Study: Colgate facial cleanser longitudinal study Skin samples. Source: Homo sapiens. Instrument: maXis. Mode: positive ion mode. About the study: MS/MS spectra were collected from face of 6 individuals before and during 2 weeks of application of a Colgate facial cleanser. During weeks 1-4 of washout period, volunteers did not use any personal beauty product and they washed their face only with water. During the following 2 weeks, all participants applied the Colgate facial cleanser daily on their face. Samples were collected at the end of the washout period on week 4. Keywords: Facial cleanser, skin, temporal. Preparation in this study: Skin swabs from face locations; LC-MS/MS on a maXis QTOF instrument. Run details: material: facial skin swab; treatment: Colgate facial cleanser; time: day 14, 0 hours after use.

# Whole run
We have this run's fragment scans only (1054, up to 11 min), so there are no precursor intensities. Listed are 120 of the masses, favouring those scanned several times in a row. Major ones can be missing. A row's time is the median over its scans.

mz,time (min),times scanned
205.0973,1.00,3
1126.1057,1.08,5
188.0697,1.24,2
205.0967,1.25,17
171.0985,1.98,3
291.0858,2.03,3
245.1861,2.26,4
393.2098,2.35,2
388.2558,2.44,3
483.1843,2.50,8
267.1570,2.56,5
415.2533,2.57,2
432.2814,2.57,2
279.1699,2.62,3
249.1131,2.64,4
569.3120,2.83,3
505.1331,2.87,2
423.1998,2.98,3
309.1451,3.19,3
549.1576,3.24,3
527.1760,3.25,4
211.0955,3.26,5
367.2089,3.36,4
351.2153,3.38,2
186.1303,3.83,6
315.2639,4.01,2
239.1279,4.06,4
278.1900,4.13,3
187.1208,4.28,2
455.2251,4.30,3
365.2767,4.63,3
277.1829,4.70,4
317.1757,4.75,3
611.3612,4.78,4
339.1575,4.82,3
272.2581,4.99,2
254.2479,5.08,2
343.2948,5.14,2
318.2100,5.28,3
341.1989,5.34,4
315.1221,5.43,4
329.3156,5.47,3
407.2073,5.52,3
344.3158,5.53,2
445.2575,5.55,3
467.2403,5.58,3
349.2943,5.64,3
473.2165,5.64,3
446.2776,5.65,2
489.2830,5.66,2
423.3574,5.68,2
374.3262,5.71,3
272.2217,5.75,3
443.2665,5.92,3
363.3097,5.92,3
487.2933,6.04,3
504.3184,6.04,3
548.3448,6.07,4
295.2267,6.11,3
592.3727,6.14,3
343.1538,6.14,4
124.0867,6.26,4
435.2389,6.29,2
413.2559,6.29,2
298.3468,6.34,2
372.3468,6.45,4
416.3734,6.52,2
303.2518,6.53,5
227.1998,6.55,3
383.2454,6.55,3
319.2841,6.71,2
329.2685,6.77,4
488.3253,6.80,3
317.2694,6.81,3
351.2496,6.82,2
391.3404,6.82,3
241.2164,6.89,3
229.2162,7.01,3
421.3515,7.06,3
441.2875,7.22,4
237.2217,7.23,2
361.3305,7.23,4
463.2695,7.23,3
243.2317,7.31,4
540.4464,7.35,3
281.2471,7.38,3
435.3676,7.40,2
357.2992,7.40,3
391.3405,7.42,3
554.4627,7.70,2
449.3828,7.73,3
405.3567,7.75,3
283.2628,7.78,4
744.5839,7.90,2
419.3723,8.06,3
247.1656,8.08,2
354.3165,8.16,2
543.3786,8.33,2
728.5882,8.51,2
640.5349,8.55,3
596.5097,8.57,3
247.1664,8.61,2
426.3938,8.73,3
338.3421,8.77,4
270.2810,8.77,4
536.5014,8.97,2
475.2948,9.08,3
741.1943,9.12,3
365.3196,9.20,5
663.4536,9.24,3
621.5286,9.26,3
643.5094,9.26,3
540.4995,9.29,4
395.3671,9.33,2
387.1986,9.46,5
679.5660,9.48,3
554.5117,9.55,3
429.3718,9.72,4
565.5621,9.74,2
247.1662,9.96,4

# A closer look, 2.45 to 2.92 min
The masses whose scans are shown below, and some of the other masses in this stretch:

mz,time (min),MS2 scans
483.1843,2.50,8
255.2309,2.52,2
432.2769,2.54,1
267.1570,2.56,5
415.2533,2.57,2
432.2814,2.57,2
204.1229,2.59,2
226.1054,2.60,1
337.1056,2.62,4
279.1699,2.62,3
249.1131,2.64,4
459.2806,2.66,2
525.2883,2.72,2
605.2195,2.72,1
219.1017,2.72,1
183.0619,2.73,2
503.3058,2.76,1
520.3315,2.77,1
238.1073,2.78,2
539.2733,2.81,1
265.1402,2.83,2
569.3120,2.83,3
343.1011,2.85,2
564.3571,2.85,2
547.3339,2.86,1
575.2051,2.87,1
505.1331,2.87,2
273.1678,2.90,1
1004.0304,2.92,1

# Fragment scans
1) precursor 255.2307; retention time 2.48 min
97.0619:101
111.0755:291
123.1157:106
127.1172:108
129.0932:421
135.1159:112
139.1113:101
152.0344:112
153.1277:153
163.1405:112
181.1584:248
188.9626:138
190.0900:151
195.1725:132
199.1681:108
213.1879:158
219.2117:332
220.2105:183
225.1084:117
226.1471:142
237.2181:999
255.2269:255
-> Assigned ions: 219.2117 C16H27+, 199.1681 C12H23O2+, 195.1725 C13H23O+, 181.1584 C12H21O+, 153.1277 C10H17O+, 135.1159 C10H15+. Ion C16H31O2+, likely [M+H]+ of C16H30O2; structure open.

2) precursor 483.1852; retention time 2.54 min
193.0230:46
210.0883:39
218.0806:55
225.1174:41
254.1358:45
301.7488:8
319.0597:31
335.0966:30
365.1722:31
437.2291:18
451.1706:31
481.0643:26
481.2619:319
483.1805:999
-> Ion formula C21H32NaO11+; adduct and structure open. Another ion of the same compound would help confirm this.

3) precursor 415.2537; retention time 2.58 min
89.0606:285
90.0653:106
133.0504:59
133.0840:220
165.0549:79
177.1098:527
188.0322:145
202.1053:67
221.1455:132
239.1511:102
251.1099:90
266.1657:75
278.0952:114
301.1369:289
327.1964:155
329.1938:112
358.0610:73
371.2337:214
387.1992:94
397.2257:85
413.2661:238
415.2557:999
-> Ion formula C18H39O10+; adduct and structure open. Some main peaks are unassigned, so the spectrum may be mixed.

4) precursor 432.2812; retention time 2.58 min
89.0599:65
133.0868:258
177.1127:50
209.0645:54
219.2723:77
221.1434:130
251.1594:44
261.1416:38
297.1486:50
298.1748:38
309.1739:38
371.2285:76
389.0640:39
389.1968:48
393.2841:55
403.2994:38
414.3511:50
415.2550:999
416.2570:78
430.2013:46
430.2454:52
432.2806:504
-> Best ion formula, uncertain: C18H42NO10+. Another ion of the same compound would help confirm this.

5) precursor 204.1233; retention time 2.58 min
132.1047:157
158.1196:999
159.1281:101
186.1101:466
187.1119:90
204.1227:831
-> Best ion formula, uncertain: C9H18NO4+. This scan alone may not settle the call.

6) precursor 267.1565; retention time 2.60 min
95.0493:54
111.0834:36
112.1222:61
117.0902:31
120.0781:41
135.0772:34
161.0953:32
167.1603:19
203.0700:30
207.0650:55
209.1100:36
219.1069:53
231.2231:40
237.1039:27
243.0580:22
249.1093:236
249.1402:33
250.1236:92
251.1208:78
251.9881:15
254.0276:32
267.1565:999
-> Best ion formula, uncertain: C15H23O4+. This scan alone may not settle the call.

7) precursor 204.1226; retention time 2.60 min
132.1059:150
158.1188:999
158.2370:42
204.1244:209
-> Best ion formula, uncertain: C9H18NO4+. This scan alone may not settle the call.

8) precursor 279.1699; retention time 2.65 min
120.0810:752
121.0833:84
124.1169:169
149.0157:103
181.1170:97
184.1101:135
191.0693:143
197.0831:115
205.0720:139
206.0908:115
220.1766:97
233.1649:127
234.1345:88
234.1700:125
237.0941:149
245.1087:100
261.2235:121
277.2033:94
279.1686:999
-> Fragments: 191.0693 C11H11O3+, 120.0810 C8H10N+. Ion C15H23N2O3+, likely [M+H]+ of C15H22N2O3; structure open.

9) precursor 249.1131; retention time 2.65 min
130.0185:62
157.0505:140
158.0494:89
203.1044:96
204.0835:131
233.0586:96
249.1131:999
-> Best ion formula, uncertain: C14H17O4+. This scan alone may not settle the call.

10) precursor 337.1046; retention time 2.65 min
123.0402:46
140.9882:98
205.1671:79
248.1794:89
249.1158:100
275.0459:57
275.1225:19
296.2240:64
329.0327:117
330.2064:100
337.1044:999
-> Ion formula C18H18NaO5+; adduct and structure open. Another ion of the same compound would help confirm this.

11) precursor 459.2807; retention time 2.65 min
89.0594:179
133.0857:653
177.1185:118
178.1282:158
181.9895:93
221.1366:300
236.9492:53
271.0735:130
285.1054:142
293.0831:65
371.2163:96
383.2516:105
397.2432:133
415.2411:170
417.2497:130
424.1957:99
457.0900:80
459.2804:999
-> Fragment formulas: 221.1366 C10H21O5+, 133.0857 C6H13O3+. [M+H]+ of C20H42O11, probably decaethylene glycol, OCCOCCOCCOCCOCCOCCOCCOCCOCCOCCO.

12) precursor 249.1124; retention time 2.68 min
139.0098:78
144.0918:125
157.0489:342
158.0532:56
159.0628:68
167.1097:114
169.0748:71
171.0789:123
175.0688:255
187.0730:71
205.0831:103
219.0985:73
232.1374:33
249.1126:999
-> Best ion formula, uncertain: C14H17O4+. This scan alone may not settle the call.

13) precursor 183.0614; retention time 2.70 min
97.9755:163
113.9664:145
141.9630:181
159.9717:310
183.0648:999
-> Likely inorganic or metal-containing ion. This scan alone may not settle the call.

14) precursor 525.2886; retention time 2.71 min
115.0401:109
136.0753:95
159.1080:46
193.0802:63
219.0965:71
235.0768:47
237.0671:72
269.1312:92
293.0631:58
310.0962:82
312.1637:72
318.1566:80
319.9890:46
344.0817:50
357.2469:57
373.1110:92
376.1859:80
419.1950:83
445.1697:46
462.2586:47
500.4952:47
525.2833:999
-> Ion formula C22H46NaO12+; adduct and structure open. Another ion of the same compound would help confirm this.

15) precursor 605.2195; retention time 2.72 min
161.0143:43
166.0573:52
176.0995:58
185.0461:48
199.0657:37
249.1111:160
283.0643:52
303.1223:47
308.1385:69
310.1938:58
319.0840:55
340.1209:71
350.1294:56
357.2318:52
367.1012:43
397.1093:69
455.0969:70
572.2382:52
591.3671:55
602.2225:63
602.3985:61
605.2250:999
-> Best ion formula, uncertain: C28H38NaO13+. This scan alone may not settle the call.

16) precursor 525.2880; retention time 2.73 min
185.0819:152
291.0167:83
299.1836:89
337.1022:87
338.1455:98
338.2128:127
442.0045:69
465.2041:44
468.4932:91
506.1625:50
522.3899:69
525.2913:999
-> Ion formula C22H46NaO12+; adduct and structure open. Another ion of the same compound would help confirm this.

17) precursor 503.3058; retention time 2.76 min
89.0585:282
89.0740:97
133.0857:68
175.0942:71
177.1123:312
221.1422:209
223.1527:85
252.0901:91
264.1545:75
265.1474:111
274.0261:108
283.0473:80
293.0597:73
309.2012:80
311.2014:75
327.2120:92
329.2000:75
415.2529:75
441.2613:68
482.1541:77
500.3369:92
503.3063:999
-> [M+H]+ of C22H46O12, probably undecaethylene glycol, OCCOCCOCCOCCOCCOCCOCCOCCOCCOCCOCCO.

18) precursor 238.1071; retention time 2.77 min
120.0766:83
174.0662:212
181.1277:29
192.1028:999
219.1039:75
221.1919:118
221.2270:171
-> Ion C12H16NO4+, likely [M+H]+ of C12H15NO4; structure open.
Structure candidates for C12H15NO4 [M+H]+, most likely first:
- 1-carboxyethylphenylalanine, CC(NC(Cc1ccccc1)C(=O)O)C(=O)O: 20%
- not listed: 80%

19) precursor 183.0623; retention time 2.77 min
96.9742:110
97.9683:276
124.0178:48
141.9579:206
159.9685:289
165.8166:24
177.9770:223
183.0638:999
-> Likely inorganic or metal-containing ion. This scan alone may not settle the call.

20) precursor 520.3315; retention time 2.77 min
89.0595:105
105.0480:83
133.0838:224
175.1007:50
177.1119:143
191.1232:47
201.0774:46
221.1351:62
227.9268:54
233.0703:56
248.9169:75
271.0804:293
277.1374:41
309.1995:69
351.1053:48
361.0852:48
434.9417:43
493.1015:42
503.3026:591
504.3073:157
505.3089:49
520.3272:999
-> Elutes with scan 17, and together they fit one molecule, C22H46O12, as [M+H]+ there and [M+NH4]+ here. Fragments: 503.3026 C22H47O12+, 271.0804 C12H15O7+, 177.1119 C8H17O4+. [M+NH4]+ of C22H46O12, probably undecaethylene glycol, OCCOCCOCCOCCOCCOCCOCCOCCOCCOCCOCCO.
Structure candidates for C22H46O12 [M+NH4]+, most likely first:
- undecaethylene glycol, OCCOCCOCCOCCOCCOCCOCCOCCOCCOCCOCCO: 83%
- not listed: 17%

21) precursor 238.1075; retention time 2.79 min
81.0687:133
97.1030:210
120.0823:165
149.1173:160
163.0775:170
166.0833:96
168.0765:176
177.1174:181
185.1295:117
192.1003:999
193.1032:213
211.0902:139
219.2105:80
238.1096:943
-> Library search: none. Candidate ion formulas, none certain: C12H16NO4+ 0.63. If right, neutral C12H15NO4, [M+H]+. Assuming C12H16NO4+: peaks explained: 192.1003 C11H14NO2+, 81.0687 C6H9+.

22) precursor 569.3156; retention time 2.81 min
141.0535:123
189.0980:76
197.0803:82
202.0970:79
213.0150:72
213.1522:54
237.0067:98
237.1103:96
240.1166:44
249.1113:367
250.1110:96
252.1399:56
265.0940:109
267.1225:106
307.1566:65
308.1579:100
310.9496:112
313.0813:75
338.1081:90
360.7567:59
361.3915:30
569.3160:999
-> Tentatively dodecaethylene glycol, OCCOCCOCCOCCOCCOCCOCCOCCOCCOCCOCCOCCO (C24H50O13, [M+Na]+). Another ion of the same compound would help confirm this.

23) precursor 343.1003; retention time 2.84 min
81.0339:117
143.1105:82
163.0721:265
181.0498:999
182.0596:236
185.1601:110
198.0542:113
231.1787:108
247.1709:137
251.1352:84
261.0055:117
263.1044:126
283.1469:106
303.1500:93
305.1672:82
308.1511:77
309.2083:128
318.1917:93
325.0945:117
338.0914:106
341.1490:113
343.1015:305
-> Ion formula C15H19O9+; adduct and structure open. This scan alone may not settle the call.

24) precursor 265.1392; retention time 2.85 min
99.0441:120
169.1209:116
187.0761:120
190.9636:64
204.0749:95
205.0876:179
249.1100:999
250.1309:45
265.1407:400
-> Best ion formula, uncertain: C13H22NaO4+. Another ion of the same compound would help confirm this.

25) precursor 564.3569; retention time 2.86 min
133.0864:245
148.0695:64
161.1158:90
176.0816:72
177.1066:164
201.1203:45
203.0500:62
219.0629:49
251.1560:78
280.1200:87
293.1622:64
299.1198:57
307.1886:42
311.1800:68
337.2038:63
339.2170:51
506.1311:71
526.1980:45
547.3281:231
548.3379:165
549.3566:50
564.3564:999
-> Elutes with scan 22, and together they fit one molecule, C24H50O13, as [M+Na]+ there and [M+NH4]+ here. That would make the ion C24H54NO13+.

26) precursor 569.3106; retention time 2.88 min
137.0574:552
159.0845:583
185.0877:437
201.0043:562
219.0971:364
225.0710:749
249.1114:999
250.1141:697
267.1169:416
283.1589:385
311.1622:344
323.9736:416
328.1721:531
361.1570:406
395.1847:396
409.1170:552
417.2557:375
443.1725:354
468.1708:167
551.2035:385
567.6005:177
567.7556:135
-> Best ion formula, uncertain: C24H50NaO13+. Another ion of the same compound would help confirm this.

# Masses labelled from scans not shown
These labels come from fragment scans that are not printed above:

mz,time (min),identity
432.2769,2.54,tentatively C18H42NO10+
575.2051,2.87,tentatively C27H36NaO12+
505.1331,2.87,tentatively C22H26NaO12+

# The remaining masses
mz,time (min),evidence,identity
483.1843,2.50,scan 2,probably C21H32NaO11+
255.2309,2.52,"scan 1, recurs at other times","probably C16H30O2 [M+H]+ (perhaps background, or a peak's tail)"
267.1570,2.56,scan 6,tentatively C15H23O4+
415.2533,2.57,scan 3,"probably C18H39O10+ (the spectrum may be mixed), in a PEG-type series, so probably a contaminant"
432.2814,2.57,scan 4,tentatively C18H42NO10+
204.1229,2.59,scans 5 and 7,tentatively C9H18NO4+
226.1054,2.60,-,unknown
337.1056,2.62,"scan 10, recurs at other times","probably C18H18NaO5+ (perhaps background, or a peak's tail)"
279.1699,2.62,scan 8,probably C15H22N2O3 [M+H]+
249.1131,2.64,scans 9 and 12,tentatively C14H17O4+
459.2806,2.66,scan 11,"likely decaethylene glycol, C20H42O11 [M+H]+, usually a lab contaminant"
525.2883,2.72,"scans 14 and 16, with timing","probably [M+Na]+ of the molecule that gives 503.3058 (likely undecaethylene glycol), usually a lab contaminant"
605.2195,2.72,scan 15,tentatively C28H38NaO13+
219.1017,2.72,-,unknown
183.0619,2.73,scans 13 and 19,probably an inorganic or metal-containing ion
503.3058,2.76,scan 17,"likely undecaethylene glycol, C22H46O12 [M+H]+, usually a lab contaminant"
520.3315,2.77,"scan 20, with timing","probably [M+NH4]+ of the molecule that gives 503.3058 (likely undecaethylene glycol), usually a lab contaminant"
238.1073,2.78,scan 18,probably C12H15NO4 [M+H]+
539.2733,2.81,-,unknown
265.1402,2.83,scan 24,tentatively C13H22NaO4+
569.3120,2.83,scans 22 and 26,"tentatively dodecaethylene glycol, C24H50O13 [M+Na]+, usually a lab contaminant"
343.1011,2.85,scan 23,probably C15H19O9+
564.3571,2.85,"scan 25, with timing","probably [M+NH4]+ of the molecule that gives 569.3120 (tentatively dodecaethylene glycol), usually a lab contaminant"
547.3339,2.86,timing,"probably [M+H]+ of the molecule that gives 569.3120 (tentatively dodecaethylene glycol), usually a lab contaminant"
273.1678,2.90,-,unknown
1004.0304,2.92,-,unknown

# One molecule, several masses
- At 2.76 min, 3 masses probably come from one molecule, likely undecaethylene glycol (C22H46O12), usually a lab contaminant: 503.3058 [M+H]+, 525.2883 [M+Na]+ and 520.3315 [M+NH4]+.
- At 2.83 min, 3 masses probably come from one molecule, tentatively dodecaethylene glycol (C24H50O13), usually a lab contaminant: 569.3120 [M+Na]+, 547.3339 [M+H]+ and 564.3571 [M+NH4]+.